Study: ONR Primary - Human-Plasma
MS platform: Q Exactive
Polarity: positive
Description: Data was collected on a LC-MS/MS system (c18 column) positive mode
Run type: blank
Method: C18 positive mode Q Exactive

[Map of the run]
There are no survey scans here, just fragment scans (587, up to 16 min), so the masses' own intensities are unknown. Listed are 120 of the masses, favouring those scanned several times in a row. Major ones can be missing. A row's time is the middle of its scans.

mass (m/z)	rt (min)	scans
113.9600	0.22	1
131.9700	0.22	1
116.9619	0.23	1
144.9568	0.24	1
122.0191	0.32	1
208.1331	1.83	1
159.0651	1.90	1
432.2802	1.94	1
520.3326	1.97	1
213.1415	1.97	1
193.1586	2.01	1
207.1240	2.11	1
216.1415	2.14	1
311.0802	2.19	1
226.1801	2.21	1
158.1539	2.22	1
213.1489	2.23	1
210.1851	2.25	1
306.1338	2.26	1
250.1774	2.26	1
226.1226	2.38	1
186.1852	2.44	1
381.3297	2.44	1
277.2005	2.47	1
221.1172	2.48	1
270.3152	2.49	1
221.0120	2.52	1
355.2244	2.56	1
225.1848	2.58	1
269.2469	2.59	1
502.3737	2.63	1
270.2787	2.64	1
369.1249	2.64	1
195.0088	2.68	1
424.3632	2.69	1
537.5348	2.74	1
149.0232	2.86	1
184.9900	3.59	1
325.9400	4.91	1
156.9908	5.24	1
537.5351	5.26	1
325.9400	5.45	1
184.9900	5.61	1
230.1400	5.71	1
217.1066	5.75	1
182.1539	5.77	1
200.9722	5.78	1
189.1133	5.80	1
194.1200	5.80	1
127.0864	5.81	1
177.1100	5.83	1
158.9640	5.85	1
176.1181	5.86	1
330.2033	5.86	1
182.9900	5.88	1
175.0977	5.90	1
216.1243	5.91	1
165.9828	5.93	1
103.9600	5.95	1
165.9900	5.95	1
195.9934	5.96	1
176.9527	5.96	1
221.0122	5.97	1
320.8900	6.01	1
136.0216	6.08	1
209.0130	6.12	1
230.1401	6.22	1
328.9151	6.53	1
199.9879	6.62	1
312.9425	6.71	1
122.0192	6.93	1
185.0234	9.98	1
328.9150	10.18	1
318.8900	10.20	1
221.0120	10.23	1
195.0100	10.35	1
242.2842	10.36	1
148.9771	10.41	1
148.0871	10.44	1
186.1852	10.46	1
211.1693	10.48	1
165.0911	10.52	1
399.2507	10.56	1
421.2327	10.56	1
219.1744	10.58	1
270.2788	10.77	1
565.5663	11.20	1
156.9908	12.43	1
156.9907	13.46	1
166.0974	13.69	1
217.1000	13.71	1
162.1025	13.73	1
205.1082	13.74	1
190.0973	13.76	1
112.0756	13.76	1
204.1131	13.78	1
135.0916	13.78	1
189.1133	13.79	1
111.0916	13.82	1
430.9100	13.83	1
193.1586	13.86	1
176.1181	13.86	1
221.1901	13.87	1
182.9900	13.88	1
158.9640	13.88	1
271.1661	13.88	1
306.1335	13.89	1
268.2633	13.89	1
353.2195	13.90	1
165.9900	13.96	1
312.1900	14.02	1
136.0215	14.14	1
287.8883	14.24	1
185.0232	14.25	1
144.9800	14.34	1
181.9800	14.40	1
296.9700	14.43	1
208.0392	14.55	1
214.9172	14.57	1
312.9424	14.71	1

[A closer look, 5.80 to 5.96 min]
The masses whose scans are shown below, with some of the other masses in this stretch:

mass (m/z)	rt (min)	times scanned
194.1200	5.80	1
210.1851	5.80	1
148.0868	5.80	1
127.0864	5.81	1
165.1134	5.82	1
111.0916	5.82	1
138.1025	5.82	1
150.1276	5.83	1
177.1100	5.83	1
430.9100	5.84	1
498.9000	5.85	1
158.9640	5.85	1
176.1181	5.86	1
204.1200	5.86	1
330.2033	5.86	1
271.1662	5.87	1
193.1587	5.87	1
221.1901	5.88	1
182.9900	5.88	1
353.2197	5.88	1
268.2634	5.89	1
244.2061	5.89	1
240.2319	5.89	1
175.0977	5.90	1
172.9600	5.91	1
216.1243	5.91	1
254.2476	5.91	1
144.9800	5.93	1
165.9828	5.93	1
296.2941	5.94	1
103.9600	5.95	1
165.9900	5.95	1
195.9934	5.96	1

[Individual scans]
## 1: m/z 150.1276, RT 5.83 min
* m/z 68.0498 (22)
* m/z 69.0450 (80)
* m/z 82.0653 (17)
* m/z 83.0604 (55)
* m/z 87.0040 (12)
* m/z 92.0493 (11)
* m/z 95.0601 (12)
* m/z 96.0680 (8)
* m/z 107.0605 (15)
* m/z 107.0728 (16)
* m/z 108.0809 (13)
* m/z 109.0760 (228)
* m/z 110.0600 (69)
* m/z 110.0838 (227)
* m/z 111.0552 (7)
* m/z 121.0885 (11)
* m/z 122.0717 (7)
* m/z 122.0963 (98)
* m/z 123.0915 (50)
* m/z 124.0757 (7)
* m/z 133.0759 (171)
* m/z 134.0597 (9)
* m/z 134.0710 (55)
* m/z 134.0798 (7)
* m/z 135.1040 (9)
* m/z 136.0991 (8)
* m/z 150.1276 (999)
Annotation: Ion formula C10H16N+; adduct and structure open.

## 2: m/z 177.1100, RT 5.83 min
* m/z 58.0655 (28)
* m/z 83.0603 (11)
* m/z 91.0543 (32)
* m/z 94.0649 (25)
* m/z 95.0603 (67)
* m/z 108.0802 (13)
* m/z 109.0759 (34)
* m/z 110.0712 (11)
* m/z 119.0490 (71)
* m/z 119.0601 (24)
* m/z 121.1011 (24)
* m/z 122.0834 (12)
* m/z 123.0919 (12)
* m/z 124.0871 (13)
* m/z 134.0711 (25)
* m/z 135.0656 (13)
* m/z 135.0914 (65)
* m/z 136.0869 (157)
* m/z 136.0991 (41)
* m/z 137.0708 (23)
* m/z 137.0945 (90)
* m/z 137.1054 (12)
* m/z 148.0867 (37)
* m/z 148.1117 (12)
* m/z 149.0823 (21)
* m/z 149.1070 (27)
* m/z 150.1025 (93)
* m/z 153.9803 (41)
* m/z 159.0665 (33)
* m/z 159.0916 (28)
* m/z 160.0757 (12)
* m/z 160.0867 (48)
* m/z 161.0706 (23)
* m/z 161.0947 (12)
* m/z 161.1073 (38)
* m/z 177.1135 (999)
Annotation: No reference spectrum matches. No confident formula.

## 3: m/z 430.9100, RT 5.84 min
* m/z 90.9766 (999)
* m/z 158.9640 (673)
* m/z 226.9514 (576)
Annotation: Reads as salt cluster ion.

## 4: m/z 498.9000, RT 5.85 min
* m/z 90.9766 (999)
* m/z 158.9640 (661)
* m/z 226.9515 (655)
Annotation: Reads as salt cluster ion.

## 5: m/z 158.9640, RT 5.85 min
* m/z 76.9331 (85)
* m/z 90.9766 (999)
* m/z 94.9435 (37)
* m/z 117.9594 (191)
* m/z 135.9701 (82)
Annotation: Reads as salt cluster ion.

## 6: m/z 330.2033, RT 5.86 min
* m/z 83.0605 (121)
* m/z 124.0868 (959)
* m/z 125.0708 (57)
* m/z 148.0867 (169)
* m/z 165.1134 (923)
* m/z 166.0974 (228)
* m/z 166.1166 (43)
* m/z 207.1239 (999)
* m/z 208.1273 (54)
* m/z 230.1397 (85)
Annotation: Best ion formula, uncertain: C16H24N7O+. This ion alone may not settle the call.
Peak formulas, by exact mass:
- 230.1397: C12H16N5+
- 207.1239: C10H15N4O+
- 166.0974: C8H12N3O+
- 165.1134: C8H13N4+
- 148.0867: C8H10N3+
- 125.0708: C6H9N2O+
- 124.0868: C6H10N3+
- 83.0605: C4H7N2+

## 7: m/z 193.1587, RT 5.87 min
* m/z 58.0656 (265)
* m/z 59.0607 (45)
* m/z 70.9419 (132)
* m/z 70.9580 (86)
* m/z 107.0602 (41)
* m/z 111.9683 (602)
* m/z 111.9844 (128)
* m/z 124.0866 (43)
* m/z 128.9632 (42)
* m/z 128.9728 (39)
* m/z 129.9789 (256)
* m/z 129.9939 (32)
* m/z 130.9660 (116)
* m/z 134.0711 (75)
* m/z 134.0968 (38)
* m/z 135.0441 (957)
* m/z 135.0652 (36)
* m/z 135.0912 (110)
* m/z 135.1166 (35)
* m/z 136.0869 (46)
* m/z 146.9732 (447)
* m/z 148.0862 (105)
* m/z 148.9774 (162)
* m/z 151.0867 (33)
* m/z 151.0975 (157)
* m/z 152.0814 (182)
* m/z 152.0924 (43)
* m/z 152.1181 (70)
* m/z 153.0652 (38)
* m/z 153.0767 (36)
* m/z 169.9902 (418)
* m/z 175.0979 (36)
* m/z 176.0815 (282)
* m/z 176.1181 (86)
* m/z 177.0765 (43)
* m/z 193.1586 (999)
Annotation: Best ion formula, uncertain: C13H21O+. This spectrum alone may not be enough to confirm it. Some main peaks are unassigned, so the spectrum may be mixed.

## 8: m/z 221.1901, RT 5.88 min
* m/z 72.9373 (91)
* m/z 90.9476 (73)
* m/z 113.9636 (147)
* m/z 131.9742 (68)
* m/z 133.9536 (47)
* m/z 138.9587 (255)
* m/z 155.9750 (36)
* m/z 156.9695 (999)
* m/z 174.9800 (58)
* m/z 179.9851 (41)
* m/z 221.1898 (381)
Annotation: Reads as inorganic or metal-containing ion.

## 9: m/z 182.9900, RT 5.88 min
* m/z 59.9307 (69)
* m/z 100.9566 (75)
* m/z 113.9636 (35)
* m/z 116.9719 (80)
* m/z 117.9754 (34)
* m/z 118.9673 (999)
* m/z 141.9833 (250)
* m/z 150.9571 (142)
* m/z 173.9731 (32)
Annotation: Reads as inorganic or metal-containing ion.

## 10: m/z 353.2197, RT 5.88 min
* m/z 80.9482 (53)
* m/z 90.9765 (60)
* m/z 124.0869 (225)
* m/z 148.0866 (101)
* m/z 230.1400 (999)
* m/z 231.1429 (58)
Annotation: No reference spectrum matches. No confident formula.

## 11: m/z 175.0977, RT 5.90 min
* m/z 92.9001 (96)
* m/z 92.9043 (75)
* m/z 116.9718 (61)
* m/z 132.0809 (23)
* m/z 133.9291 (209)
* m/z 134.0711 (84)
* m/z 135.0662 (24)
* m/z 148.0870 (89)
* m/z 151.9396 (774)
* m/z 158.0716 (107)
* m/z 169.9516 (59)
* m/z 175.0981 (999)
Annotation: Best ion formula, uncertain: C9H11N4+. This scan alone may not settle the call.

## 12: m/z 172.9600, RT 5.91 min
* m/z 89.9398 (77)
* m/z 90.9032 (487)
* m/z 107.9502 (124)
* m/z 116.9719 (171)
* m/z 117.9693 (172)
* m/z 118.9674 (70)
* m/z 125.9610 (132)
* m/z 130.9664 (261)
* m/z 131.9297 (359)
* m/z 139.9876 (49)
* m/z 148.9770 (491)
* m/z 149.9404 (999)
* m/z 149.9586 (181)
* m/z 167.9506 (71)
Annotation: Reads as inorganic or metal-containing ion.

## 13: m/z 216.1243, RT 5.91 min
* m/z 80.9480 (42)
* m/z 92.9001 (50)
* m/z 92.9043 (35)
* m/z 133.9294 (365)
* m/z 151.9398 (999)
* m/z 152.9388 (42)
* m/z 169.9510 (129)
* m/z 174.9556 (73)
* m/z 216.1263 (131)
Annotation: Reads as inorganic or metal-containing ion.

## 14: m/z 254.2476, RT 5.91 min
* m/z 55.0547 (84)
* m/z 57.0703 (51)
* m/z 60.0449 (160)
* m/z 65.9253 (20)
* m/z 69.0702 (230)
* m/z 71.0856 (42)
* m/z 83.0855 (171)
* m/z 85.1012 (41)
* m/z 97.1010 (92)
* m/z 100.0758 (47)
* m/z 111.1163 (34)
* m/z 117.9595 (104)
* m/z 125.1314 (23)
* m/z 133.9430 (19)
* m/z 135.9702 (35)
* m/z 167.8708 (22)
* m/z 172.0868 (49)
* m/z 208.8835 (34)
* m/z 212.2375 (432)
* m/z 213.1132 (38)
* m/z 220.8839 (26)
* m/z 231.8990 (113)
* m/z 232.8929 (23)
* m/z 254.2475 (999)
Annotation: Ion C16H32NO+, likely [M+H]+ of C16H31NO; structure open.
Peak formulas, by exact mass:
- 254.2475: C16H32NO+ (precursor)
- 212.2375: C14H30N+ (loss of C2H2O)
- 111.1163: C8H15+
- 100.0758: C5H10NO+
- 97.1010: C7H13+
- 85.1012: C6H13+
- 83.0855: C6H11+
- 71.0856: C5H11+
- 69.0702: C5H9+
- 60.0449: C2H6NO+
- 57.0703: C4H9+
- 55.0547: C4H7+

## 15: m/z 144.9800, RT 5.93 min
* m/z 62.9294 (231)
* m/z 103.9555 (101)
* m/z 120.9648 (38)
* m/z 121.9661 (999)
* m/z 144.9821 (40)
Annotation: Reads as inorganic or metal-containing ion. This scan alone may not settle the call.

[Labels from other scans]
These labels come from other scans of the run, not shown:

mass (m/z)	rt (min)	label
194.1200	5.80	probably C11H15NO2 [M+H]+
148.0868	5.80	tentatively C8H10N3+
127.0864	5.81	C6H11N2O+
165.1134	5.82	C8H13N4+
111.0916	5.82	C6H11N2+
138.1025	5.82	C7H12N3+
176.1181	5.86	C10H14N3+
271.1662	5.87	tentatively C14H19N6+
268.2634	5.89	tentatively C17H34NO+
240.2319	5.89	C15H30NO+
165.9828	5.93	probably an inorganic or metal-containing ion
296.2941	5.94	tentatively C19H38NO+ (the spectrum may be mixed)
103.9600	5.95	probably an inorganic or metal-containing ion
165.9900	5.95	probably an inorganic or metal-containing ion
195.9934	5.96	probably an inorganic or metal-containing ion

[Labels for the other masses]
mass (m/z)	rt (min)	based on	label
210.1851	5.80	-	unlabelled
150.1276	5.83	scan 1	probably C10H16N+
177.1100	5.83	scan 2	unlabelled
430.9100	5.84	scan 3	probably a salt cluster ion
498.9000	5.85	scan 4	probably a salt cluster ion
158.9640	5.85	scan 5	probably a salt cluster ion
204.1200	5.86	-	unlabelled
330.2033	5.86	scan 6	tentatively C16H24N7O+
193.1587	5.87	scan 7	tentatively C13H21O+ (the spectrum may be mixed)
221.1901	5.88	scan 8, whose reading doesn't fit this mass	unlabelled
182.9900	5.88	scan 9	probably an inorganic or metal-containing ion
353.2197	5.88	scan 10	unlabelled
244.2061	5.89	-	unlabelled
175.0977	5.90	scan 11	tentatively C9H11N4+
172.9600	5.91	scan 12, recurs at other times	probably an inorganic or metal-containing ion (perhaps background, or a peak's tail)
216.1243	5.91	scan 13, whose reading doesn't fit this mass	unlabelled
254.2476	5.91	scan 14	probably C16H31NO [M+H]+
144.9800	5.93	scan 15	probably an inorganic or metal-containing ion